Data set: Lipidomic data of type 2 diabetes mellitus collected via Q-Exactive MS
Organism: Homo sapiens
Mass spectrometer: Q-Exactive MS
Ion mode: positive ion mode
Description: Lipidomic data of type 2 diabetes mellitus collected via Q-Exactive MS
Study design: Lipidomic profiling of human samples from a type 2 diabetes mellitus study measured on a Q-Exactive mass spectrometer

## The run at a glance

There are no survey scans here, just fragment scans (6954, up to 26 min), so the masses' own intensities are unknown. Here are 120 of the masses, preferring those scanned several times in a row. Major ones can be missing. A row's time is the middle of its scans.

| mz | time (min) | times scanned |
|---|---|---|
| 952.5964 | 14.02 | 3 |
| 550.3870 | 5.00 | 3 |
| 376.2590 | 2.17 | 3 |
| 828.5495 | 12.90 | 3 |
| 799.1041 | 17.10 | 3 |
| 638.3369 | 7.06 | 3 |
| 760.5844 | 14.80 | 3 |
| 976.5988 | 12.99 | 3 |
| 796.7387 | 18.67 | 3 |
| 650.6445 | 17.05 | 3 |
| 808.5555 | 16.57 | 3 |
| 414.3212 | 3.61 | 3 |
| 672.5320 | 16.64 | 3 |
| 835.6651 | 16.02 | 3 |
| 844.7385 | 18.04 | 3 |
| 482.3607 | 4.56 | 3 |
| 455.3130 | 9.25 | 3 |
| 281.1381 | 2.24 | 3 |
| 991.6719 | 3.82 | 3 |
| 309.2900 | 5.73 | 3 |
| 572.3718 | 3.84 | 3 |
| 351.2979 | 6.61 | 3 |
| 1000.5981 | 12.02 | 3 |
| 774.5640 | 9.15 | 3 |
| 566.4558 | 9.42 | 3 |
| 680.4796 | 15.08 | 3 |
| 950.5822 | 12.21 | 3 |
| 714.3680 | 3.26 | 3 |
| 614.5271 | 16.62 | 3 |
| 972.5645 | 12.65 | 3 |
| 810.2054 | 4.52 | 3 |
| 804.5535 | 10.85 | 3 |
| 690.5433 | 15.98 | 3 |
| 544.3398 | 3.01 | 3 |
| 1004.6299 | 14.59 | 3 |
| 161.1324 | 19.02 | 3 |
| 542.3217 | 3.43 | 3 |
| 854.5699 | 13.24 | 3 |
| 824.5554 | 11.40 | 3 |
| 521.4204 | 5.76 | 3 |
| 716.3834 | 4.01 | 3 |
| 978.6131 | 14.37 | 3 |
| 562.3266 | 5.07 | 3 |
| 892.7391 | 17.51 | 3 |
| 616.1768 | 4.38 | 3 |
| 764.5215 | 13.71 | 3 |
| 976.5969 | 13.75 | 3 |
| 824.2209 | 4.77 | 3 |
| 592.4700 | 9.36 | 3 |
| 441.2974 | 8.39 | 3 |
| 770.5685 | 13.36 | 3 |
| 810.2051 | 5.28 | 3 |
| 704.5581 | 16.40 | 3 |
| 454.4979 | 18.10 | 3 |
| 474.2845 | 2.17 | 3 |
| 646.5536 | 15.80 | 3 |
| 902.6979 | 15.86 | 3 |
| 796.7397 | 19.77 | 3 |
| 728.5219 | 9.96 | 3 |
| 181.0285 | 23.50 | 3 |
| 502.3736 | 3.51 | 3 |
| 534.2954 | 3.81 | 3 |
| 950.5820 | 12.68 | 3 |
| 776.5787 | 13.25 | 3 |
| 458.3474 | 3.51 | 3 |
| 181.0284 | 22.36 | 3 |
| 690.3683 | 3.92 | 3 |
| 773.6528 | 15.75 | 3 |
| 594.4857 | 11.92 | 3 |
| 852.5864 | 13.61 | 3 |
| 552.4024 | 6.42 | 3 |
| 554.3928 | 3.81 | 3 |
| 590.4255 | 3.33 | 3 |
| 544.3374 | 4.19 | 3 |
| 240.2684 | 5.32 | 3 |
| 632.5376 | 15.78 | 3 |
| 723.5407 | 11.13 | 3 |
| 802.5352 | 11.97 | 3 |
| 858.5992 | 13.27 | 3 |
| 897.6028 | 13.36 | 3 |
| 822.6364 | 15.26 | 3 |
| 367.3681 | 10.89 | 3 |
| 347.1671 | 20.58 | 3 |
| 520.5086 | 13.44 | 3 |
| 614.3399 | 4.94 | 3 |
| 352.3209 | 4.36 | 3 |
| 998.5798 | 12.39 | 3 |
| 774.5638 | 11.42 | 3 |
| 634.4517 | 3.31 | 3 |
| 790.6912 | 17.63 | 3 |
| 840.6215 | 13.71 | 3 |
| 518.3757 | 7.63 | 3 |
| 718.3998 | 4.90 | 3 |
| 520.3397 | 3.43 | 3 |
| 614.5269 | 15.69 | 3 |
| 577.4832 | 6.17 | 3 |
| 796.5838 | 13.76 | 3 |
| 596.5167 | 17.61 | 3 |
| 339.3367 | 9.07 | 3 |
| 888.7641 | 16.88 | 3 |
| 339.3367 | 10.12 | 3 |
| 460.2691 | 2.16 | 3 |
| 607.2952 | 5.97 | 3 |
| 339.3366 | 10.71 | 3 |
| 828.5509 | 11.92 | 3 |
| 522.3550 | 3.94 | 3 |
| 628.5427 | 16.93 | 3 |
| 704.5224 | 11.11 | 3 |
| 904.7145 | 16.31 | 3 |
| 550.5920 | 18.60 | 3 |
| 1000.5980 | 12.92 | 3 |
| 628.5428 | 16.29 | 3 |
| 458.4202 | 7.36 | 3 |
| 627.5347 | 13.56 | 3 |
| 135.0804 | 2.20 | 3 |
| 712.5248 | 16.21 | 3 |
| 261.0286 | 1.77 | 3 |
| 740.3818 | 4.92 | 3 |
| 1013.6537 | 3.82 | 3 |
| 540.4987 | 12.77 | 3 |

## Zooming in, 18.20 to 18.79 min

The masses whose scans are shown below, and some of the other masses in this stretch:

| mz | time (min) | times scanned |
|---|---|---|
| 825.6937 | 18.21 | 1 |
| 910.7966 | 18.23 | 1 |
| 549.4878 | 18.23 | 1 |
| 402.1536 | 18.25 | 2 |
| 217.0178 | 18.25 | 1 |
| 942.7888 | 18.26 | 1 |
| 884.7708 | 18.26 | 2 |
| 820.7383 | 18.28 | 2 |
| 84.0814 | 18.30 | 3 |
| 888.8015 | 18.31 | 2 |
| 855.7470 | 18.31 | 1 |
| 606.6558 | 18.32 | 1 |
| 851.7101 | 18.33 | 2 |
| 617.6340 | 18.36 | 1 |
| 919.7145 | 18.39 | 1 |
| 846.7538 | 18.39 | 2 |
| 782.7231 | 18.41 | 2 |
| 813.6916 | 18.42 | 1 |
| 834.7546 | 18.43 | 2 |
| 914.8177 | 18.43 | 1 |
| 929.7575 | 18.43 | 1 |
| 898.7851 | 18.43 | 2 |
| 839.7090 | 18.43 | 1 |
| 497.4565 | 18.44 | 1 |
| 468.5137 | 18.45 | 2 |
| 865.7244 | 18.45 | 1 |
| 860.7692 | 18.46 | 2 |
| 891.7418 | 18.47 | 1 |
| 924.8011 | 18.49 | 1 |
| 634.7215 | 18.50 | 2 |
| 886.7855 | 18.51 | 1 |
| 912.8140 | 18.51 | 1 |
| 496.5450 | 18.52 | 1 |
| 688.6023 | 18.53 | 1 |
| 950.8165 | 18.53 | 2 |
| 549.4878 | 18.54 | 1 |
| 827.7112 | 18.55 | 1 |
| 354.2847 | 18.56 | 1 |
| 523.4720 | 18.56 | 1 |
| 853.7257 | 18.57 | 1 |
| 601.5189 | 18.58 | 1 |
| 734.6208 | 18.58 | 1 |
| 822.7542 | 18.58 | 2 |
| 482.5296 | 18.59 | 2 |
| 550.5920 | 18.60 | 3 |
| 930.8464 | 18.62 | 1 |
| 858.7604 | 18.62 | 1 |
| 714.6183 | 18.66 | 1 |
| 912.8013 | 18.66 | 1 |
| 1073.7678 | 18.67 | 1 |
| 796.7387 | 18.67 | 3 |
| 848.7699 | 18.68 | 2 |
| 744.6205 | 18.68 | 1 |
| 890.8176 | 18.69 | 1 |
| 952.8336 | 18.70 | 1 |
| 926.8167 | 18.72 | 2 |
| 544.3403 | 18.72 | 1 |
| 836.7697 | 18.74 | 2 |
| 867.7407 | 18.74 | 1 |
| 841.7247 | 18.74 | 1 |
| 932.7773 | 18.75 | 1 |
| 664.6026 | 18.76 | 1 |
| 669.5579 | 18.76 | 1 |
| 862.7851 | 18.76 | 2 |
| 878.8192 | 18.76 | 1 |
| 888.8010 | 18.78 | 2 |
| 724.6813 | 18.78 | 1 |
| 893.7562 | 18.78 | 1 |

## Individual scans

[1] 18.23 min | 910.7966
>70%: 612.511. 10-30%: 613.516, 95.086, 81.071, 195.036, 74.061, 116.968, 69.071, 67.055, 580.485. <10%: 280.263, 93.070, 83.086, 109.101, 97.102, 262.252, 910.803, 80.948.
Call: Low-mass fragments fit 109.101 C8H13+, 97.102 C7H13+, 95.086 C7H11+, 93.070 C7H9+, 83.086 C6H11+, 81.071 C6H9+, 74.061 C3H8NO+, 69.071 C5H9+.

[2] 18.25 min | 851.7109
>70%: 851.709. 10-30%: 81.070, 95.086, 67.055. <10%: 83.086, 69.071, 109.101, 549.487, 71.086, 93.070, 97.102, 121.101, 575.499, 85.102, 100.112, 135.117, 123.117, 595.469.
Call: C53H96NaO6+; most likely C53H96O6 as [M+Na]+. No structure assigned. Estimated probability 0.88. Likely class: Glycerolipids. This scan alone may not settle the call.
Peaks:
- 67.055 = C5H7+
- 69.071 = C5H9+
- 71.086 = C5H11+
- 81.070 = C6H9+
- 83.086 = C6H11+
- 85.102 = C6H13+
- 93.070 = C7H9+
- 95.086 = C7H11+
- 97.102 = C7H13+
- 109.101 = C8H13+
- 121.101 = C9H13+
- 123.117 = C9H15+
- 135.117 = C10H15+
- 549.487 = C33H66NaO4+
- 851.709 = precursor

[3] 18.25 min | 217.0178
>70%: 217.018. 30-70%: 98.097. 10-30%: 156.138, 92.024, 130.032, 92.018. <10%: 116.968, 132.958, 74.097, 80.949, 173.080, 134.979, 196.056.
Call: Reads as inorganic or metal-containing ion. This scan alone may not settle the call. Estimated probability 0.78.

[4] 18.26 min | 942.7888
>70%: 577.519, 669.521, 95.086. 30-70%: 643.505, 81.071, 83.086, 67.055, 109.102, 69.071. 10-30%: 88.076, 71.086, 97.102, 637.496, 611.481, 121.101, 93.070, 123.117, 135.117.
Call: Low-mass fragments fit 123.117 C9H15+, 121.101 C9H13+, 109.102 C8H13+, 97.102 C7H13+, 95.086 C7H11+, 93.070 C7H9+, 88.076 C4H10NO+, 83.086 C6H11+, 81.071 C6H9+, 71.086 C5H11+, 67.055 C5H7+.

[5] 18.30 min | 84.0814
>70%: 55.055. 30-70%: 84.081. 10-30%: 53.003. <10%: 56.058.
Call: Tentative composition C5H10N+. Estimated probability 0.85.
Peaks:
- 55.055 = C4H7+
- 84.081 = precursor

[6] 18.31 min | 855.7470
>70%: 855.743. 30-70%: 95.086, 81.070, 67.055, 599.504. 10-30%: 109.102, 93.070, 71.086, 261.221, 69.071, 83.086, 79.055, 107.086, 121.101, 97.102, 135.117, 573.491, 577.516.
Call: Low-mass fragments fit 135.117 C10H15+, 121.101 C9H13+, 109.102 C8H13+, 107.086 C8H11+, 97.102 C7H13+, 95.086 C7H11+, 93.070 C7H9+, 83.086 C6H11+, 81.070 C6H9+, 79.055 C6H7+, 71.086 C5H11+, 69.071 C5H9+, 67.055 C5H7+.

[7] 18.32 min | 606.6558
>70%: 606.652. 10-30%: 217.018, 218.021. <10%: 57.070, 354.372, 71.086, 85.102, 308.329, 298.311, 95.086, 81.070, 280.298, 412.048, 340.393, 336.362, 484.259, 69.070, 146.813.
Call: Low-mass fragments fit 95.086 C7H11+, 85.102 C6H13+, 81.070 C6H9+, 71.086 C5H11+, 69.070 C5H9+, 57.070 C4H9+.

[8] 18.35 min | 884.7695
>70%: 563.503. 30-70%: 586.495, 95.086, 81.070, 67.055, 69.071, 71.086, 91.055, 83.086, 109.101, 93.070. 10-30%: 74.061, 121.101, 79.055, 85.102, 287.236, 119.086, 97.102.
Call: Tentative composition C56H102NO6+. Estimated probability 0.80.
Peaks:
- 67.055 = C5H7+
- 69.071 = C5H9+
- 71.086 = C5H11+
- 79.055 = C6H7+
- 81.070 = C6H9+
- 83.086 = C6H11+
- 85.102 = C6H13+
- 91.055 = C7H7+
- 93.070 = C7H9+
- 95.086 = C7H11+
- 97.102 = C7H13+
- 109.101 = C8H13+
- 119.086 = C9H11+
- 121.101 = C9H13+
- 586.495 = C38H66O4+•

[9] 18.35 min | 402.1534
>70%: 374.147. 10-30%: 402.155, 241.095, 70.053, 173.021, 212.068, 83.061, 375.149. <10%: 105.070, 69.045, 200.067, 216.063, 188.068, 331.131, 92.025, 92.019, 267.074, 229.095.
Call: Low-mass fragments fit 105.070 C8H9+, 83.061 C4H7N2+, 69.045 C3H5N2+.

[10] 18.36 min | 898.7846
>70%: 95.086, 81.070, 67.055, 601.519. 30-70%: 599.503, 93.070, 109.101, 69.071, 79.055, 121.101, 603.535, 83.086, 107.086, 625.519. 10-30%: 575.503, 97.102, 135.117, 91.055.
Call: Lipid: TG 54:5 (C57H100O6, [M+NH4]+).
Peaks:
- 67.055 = C5H7+
- 69.071 = C5H9+
- 79.055 = C6H7+
- 81.070 = C6H9+
- 83.086 = C6H11+
- 91.055 = C7H7+
- 93.070 = C7H9+
- 95.086 = C7H11+
- 97.102 = C7H13+
- 107.086 = C8H11+
- 109.101 = C8H13+
- 121.101 = C9H13+
- 135.117 = C10H15+
- 603.535 = C39H71O4+

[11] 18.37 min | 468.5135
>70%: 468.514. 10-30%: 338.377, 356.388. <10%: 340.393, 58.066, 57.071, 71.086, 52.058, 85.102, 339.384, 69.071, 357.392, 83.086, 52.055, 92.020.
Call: C31H66NO+; most likely C31H66NO as [M]+. No structure assigned.

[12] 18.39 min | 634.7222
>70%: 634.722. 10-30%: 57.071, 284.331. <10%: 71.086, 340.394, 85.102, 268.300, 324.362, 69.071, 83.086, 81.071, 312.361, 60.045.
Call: [M]+ of C44H92N; a weak lead is heptadecyl-tri(nonyl)azanium, CCCCCCCCCCCCCCCCC[N+](CCCCCCCCC)(CCCCCCCCC)CCCCCCCCC or something close to it. Estimated probability 0.51. Likely class: Organonitrogen compounds.
Peaks:
- 57.071 = C4H9+
- 69.071 = C5H9+
- 71.086 = C5H11+
- 83.086 = C6H11+
- 85.102 = C6H13+
- 340.394 = C23H50N+
- 634.722 = precursor

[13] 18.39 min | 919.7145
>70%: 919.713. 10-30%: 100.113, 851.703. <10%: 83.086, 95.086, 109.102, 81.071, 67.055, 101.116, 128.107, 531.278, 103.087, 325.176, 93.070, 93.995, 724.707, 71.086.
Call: Elutes with scan 10, and the two masses fit one molecule, C57H100O6, as [M+NH4]+ there and [M+K]+ here. Going by this scan only: Low-mass fragments fit 109.102 C8H13+, 103.087 C4H11N2O+, 100.113 C6H14N+, 95.086 C7H11+, 93.070 C7H9+, 83.086 C6H11+, 81.071 C6H9+, 71.086 C5H11+.

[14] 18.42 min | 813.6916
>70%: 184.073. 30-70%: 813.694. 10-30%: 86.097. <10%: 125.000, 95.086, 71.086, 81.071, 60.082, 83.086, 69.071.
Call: Low-mass fragments fit 95.086 C7H11+, 86.097 C5H12N+, 81.071 C6H9+.

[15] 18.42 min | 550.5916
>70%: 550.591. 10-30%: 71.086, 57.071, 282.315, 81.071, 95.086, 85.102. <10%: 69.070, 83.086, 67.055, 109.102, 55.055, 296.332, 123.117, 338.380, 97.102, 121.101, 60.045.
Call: Ion formula C37H76NO+; adduct and structure open. Estimated probability 0.92.
Peaks:
- 55.055 = C4H7+
- 57.071 = C4H9+
- 60.045 = C2H6NO+
- 67.055 = C5H7+
- 69.070 = C5H9+
- 71.086 = C5H11+
- 81.071 = C6H9+
- 83.086 = C6H11+
- 85.102 = C6H13+
- 95.086 = C7H11+
- 97.102 = C7H13+
- 109.102 = C8H13+
- 121.101 = C9H13+
- 123.117 = C9H15+
- 296.332 = C20H42N+
- 338.380 = C23H48N+
- 550.591 = precursor

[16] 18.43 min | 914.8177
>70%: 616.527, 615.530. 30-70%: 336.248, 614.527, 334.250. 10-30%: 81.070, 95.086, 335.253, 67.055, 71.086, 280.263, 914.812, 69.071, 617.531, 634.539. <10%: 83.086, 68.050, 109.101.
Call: Ion formula C58H108NO6+; adduct and structure open.

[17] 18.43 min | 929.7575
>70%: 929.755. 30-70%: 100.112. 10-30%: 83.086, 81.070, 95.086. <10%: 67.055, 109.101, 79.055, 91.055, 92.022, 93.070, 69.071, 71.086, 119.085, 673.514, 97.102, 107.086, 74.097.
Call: Tentative composition C59H102NaO6+. Estimated probability 0.83. Likely class: Glycerolipids.
Peaks:
- 67.055 = C5H7+
- 69.071 = C5H9+
- 71.086 = C5H11+
- 79.055 = C6H7+
- 81.070 = C6H9+
- 83.086 = C6H11+
- 91.055 = C7H7+
- 93.070 = C7H9+
- 95.086 = C7H11+
- 97.102 = C7H13+
- 107.086 = C8H11+
- 109.101 = C8H13+
- 119.085 = C9H11+
- 929.755 = precursor

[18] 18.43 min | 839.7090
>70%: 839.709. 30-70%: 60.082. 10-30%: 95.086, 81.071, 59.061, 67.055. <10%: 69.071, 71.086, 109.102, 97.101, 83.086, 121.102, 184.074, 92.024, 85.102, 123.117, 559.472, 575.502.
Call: Tentative composition C52H96NaO6+. Estimated probability 0.54.
Peaks:
- 67.055 = C5H7+
- 69.071 = C5H9+
- 71.086 = C5H11+
- 81.071 = C6H9+
- 83.086 = C6H11+
- 85.102 = C6H13+
- 95.086 = C7H11+
- 97.101 = C7H13+
- 109.102 = C8H13+
- 121.102 = C9H13+
- 123.117 = C9H15+
- 559.472 = C34H64NaO4+
- 575.502 = C35H68NaO4+
- 839.709 = precursor

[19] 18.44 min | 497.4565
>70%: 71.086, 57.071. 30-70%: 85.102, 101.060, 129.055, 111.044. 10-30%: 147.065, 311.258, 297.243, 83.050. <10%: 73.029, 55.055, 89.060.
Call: Ion formula C31H61O4+; adduct and structure open. Estimated probability 0.99. Likely class: Fatty Acyls.
Peaks:
- 55.055 = C4H7+
- 57.071 = C4H9+
- 71.086 = C5H11+
- 73.029 = C3H5O2+
- 83.050 = C5H7O+
- 85.102 = C6H13+
- 101.060 = C5H9O2+
- 111.044 = C6H7O2+
- 129.055 = C6H9O3+
- 147.065 = C6H11O4+
- 297.243 = C18H33O3+

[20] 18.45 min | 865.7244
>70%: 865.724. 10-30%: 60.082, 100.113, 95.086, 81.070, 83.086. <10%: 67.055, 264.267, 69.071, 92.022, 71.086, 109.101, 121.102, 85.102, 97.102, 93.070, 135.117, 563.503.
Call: Ion formula C54H98NaO6+; adduct and structure open. Estimated probability 0.91. Likely class: Glycerolipids.
Peaks:
- 67.055 = C5H7+
- 69.071 = C5H9+
- 71.086 = C5H11+
- 81.070 = C6H9+
- 83.086 = C6H11+
- 85.102 = C6H13+
- 93.070 = C7H9+
- 95.086 = C7H11+
- 97.102 = C7H13+
- 109.101 = C8H13+
- 121.102 = C9H13+
- 135.117 = C10H15+
- 865.724 = precursor

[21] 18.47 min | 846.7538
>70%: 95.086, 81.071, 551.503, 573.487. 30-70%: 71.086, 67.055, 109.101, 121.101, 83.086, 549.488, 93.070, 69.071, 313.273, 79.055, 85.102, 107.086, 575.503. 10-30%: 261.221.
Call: This mass peaks at the same time as that of scan 2, and together they fit one molecule, C53H96O6, as [M+Na]+ there and [M+NH4]+ here. triacylglycerol; TG 50:3; C53H96O6; [M+NH4]+.
Peaks:
- 67.055 = C5H7+
- 69.071 = C5H9+
- 71.086 = C5H11+
- 79.055 = C6H7+
- 81.071 = C6H9+
- 83.086 = C6H11+
- 85.102 = C6H13+
- 93.070 = C7H9+
- 95.086 = C7H11+
- 107.086 = C8H11+
- 109.101 = C8H13+
- 121.101 = C9H13+
- 261.221 = C18H29O+
- 549.488 = C35H65O4+
- 551.503 = C35H67O4+

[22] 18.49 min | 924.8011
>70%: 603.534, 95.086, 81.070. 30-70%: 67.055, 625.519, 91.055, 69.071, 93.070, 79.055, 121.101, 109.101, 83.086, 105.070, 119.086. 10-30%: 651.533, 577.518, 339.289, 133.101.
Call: triacylglycerol; TG 56:6; C59H102O6; [M+NH4]+.
Peaks:
- 67.055 = C5H7+
- 69.071 = C5H9+
- 79.055 = C6H7+
- 81.070 = C6H9+
- 83.086 = C6H11+
- 91.055 = C7H7+
- 93.070 = C7H9+
- 95.086 = C7H11+
- 105.070 = C8H9+
- 109.101 = C8H13+
- 119.086 = C9H11+
- 121.101 = C9H13+
- 133.101 = C10H13+
- 339.289 = C21H39O3+
- 625.519 = C41H69O4+

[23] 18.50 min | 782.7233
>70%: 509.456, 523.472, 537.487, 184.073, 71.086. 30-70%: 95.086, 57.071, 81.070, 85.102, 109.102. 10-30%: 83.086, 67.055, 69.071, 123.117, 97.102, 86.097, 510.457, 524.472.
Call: Formula only (level 4): ion C48H96NO6+; adduct uncertain.
Peaks:
- 57.071 = C4H9+
- 67.055 = C5H7+
- 69.071 = C5H9+
- 71.086 = C5H11+
- 81.070 = C6H9+
- 83.086 = C6H11+
- 85.102 = C6H13+
- 86.097 = C5H12N+
- 95.086 = C7H11+
- 97.102 = C7H13+
- 109.102 = C8H13+
- 123.117 = C9H15+
- 523.472 = C33H63O4+

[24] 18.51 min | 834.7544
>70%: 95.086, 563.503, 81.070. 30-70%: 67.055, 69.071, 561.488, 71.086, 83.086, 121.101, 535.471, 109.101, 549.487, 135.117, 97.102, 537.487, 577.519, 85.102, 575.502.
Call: Level 3: TG 49:2 | C52H96O6 | [M+NH4]+.
Peaks:
- 67.055 = C5H7+
- 69.071 = C5H9+
- 71.086 = C5H11+
- 81.070 = C6H9+
- 83.086 = C6H11+
- 85.102 = C6H13+
- 95.086 = C7H11+
- 97.102 = C7H13+
- 109.101 = C8H13+
- 121.101 = C9H13+
- 135.117 = C10H15+
- 561.488 = C36H65O4+
- 577.519 = C37H69O4+

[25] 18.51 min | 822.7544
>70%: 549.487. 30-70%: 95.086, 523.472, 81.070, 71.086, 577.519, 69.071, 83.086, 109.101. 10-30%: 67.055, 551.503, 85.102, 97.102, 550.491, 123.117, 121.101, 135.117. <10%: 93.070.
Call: triacylglycerol; TG 48:1; C51H96O6; [M+NH4]+.
Peaks:
- 67.055 = C5H7+
- 69.071 = C5H9+
- 71.086 = C5H11+
- 81.070 = C6H9+
- 83.086 = C6H11+
- 85.102 = C6H13+
- 93.070 = C7H9+
- 95.086 = C7H11+
- 97.102 = C7H13+
- 109.101 = C8H13+
- 121.101 = C9H13+
- 123.117 = C9H15+
- 135.117 = C10H15+

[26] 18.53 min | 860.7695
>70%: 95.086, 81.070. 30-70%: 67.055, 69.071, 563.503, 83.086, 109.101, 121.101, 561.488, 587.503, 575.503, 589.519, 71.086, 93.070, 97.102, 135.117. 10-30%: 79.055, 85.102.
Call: Lipid: TG 51:3 (C54H98O6, [M+NH4]+).
Peaks:
- 67.055 = C5H7+
- 69.071 = C5H9+
- 71.086 = C5H11+
- 79.055 = C6H7+
- 81.070 = C6H9+
- 83.086 = C6H11+
- 85.102 = C6H13+
- 93.070 = C7H9+
- 95.086 = C7H11+
- 97.102 = C7H13+
- 109.101 = C8H13+
- 121.101 = C9H13+
- 135.117 = C10H15+
- 561.488 = C36H65O4+
- 587.503 = C38H67O4+
- 589.519 = C38H69O4+

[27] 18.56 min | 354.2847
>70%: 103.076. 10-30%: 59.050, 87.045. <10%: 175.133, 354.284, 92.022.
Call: C17H40NO6+; most likely C17H36O6 as [M+NH4]+. No structure assigned. Estimated probability 0.95. Likely class: Organooxygen compounds.
Peaks:
- 59.050 = C3H7O+
- 87.045 = C4H7O2+
- 103.076 = C5H11O2+
- 175.133 = C9H19O3+
- 354.284 = precursor
Structure candidates for C17H36O6 [M+NH4]+, most likely first:
- CCCCOCCOCCOCOCCOCCOCCCC (42%)
- not listed (58%)

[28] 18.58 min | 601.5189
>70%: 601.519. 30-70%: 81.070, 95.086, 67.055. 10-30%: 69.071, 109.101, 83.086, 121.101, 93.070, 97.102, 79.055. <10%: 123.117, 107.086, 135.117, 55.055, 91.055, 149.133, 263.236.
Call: C39H69O4+; most likely C39H70O5 as [M+H-H2O]+. No structure assigned. Estimated probability 0.91. Likely class: Glycerolipids.
Peaks:
- 55.055 = C4H7+
- 67.055 = C5H7+
- 69.071 = C5H9+
- 79.055 = C6H7+
- 81.070 = C6H9+
- 83.086 = C6H11+
- 91.055 = C7H7+
- 93.070 = C7H9+
- 95.086 = C7H11+
- 97.102 = C7H13+
- 107.086 = C8H11+
- 109.101 = C8H13+
- 121.101 = C9H13+
- 123.117 = C9H15+
- 135.117 = C10H15+
- 149.133 = C11H17+
- 601.519 = precursor

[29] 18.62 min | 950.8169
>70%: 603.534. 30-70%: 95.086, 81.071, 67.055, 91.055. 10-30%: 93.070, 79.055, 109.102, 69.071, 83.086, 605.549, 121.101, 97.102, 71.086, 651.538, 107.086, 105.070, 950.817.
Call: [M+NH4]+ of TG 58:7, C61H104O6 (rule-based lipid annotation). Only the total of carbons and double bonds is known.
Peaks:
- 67.055 = C5H7+
- 69.071 = C5H9+
- 71.086 = C5H11+
- 79.055 = C6H7+
- 81.071 = C6H9+
- 83.086 = C6H11+
- 91.055 = C7H7+
- 93.070 = C7H9+
- 95.086 = C7H11+
- 97.102 = C7H13+
- 105.070 = C8H9+
- 107.086 = C8H11+
- 109.102 = C8H13+
- 121.101 = C9H13+
- 651.538 = C43H71O4+
- 950.817 = precursor

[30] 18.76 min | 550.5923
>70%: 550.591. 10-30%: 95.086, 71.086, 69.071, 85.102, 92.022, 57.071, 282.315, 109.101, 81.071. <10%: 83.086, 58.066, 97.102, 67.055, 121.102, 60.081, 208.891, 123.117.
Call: Tentative composition C37H76NO+. Estimated probability 0.54.
Peaks:
- 57.071 = C4H9+
- 58.066 = C3H8N+
- 60.081 = C3H10N+
- 67.055 = C5H7+
- 69.071 = C5H9+
- 71.086 = C5H11+
- 81.071 = C6H9+
- 83.086 = C6H11+
- 85.102 = C6H13+
- 95.086 = C7H11+
- 97.102 = C7H13+
- 109.101 = C8H13+
- 121.102 = C9H13+
- 123.117 = C9H15+
- 282.315 = C19H40N+
- 550.591 = precursor
Structure candidates for C37H75NO [M+H]+, most likely first:
- heptatriacontanamide, CCCCCCCCCCCCCCCCCCCCCCCCCCCCCCCCCCCCC(N)=O (15%)
- not listed (85%)

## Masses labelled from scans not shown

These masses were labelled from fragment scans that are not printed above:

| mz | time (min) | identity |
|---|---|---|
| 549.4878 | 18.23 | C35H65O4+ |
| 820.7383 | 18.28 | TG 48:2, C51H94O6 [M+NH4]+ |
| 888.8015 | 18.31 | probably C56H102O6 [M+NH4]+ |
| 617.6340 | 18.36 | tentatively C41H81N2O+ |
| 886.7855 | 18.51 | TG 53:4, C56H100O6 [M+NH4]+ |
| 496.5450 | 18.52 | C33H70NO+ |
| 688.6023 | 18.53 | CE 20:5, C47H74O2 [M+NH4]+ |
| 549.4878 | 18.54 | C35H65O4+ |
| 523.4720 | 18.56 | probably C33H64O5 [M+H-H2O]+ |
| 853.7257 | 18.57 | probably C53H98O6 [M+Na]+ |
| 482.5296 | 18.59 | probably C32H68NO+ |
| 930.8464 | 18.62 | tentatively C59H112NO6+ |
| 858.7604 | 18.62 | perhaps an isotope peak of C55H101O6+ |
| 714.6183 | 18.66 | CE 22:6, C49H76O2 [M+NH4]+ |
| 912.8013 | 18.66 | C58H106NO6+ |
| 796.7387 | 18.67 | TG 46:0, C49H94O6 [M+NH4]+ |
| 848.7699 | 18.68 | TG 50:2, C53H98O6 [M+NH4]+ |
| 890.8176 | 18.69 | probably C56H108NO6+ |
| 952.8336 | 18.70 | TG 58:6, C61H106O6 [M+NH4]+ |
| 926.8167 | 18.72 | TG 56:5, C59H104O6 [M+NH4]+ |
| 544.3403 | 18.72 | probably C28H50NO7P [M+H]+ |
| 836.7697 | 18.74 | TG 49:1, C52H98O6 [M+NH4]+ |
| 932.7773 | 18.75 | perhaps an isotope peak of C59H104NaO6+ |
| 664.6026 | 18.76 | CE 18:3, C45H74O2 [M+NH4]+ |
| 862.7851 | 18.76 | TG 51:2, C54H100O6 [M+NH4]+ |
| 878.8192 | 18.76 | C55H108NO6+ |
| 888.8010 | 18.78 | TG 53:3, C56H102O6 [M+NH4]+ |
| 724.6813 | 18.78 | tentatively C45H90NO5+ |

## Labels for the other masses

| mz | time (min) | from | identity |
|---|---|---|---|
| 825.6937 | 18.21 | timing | probably [M+Na]+ of the molecule that gives 820.7383 (TG 48:2) |
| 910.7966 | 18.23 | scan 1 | no label |
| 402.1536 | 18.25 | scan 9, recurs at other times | no label (perhaps background, or a peak's tail) |
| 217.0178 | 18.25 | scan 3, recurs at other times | probably an inorganic or metal-containing ion (perhaps background, or a peak's tail) |
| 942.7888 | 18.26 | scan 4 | no label |
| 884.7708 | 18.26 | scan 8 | tentatively C56H102NO6+ |
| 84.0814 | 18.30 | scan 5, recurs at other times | tentatively C5H10N+ (perhaps background, or a peak's tail) |
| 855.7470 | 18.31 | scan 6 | no label |
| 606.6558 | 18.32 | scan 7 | no label |
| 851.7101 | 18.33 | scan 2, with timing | probably [M+Na]+ of the molecule that gives 846.7538 (TG 50:3) |
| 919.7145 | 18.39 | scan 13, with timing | probably [M+K]+ of the molecule that gives 898.7851 (TG 54:5) |
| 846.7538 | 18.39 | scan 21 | TG 50:3, C53H96O6 [M+NH4]+ |
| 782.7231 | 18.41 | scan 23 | C48H96NO6+ |
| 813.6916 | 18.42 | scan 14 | no label |
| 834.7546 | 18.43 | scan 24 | TG 49:2, C52H96O6 [M+NH4]+ |
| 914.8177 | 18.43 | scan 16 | probably C58H108NO6+ |
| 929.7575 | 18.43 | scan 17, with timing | probably [M+Na]+ of the molecule that gives 924.8011 (TG 56:6) |
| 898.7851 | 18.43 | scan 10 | TG 54:5, C57H100O6 [M+NH4]+ |
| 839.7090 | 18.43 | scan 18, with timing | probably [M+Na]+ of the molecule that gives 834.7546 (TG 49:2) |
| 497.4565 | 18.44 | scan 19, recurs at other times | C31H61O4+ (perhaps background, or a peak's tail) |
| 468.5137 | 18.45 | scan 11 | probably C31H66NO [M]+ |
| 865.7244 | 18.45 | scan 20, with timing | probably [M+Na]+ of the molecule that gives 860.7692 (TG 51:3) |
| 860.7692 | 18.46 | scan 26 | TG 51:3, C54H98O6 [M+NH4]+ |
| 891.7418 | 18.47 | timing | probably [M+Na]+ of the molecule that gives 886.7855 (TG 53:4) |
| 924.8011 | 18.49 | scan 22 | TG 56:6, C59H102O6 [M+NH4]+ |
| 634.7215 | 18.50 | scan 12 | tentatively heptadecyl-tri(nonyl)azanium or an isomer, C44H92N [M]+ |
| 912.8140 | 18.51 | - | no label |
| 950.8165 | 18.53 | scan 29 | TG 58:7, C61H104O6 [M+NH4]+ |
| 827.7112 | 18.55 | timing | probably [M+Na]+ of the molecule that gives 822.7542 (TG 48:1) |
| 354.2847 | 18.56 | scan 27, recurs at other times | probably C17H36O6 [M+NH4]+ (perhaps background, or a peak's tail) |
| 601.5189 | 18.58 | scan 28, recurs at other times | probably C39H70O5 [M+H-H2O]+ (perhaps background, or a peak's tail) |
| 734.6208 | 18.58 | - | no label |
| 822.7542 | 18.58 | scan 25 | TG 48:1, C51H96O6 [M+NH4]+ |
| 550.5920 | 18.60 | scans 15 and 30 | C37H76NO+ |
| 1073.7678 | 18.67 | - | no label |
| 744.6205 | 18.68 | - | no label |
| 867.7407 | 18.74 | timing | probably [M+Na]+ of the molecule that gives 862.7851 (TG 51:2) |
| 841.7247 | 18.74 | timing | probably [M+Na]+ of the molecule that gives 836.7697 (TG 49:1) |
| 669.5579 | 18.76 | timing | probably [M+Na]+ of the molecule that gives 664.6026 (CE 18:3) |
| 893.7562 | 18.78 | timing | probably [M+Na]+ of the molecule that gives 888.8010 (TG 53:3) |

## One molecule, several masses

- At 18.28 min, 2 masses probably come from one molecule, TG 48:2 (C51H94O6): 820.7383 [M+NH4]+ and 825.6937 [M+Na]+.
- At 18.39 min, 2 masses probably come from one molecule, TG 50:3 (C53H96O6): 846.7538 [M+NH4]+ and 851.7101 [M+Na]+.
- At 18.43 min, 2 masses probably come from one molecule, TG 49:2 (C52H96O6): 834.7546 [M+NH4]+ and 839.7090 [M+Na]+.
- At 18.43 min, 2 masses probably come from one molecule, TG 54:5 (C57H100O6): 898.7851 [M+NH4]+ and 919.7145 [M+K]+.
- At 18.46 min, 2 masses probably come from one molecule, TG 51:3 (C54H98O6): 860.7692 [M+NH4]+ and 865.7244 [M+Na]+.
- At 18.49 min, 2 masses probably come from one molecule, TG 56:6 (C59H102O6): 924.8011 [M+NH4]+ and 929.7575 [M+Na]+.
- At 18.51 min, 2 masses probably come from one molecule, TG 53:4 (C56H100O6): 886.7855 [M+NH4]+ and 891.7418 [M+Na]+.
- At 18.58 min, 2 masses probably come from one molecule, TG 48:1 (C51H96O6): 822.7542 [M+NH4]+ and 827.7112 [M+Na]+.
- At 18.74 min, 2 masses probably come from one molecule, TG 49:1 (C52H98O6): 836.7697 [M+NH4]+ and 841.7247 [M+Na]+.
- At 18.76 min, 2 masses probably come from one molecule, CE 18:3 (C45H74O2): 664.6026 [M+NH4]+ and 669.5579 [M+Na]+.
- At 18.76 min, 2 masses probably come from one molecule, TG 51:2 (C54H100O6): 862.7851 [M+NH4]+ and 867.7407 [M+Na]+.
- At 18.78 min, 2 masses probably come from one molecule, TG 53:3 (C56H102O6): 888.8010 [M+NH4]+ and 893.7562 [M+Na]+.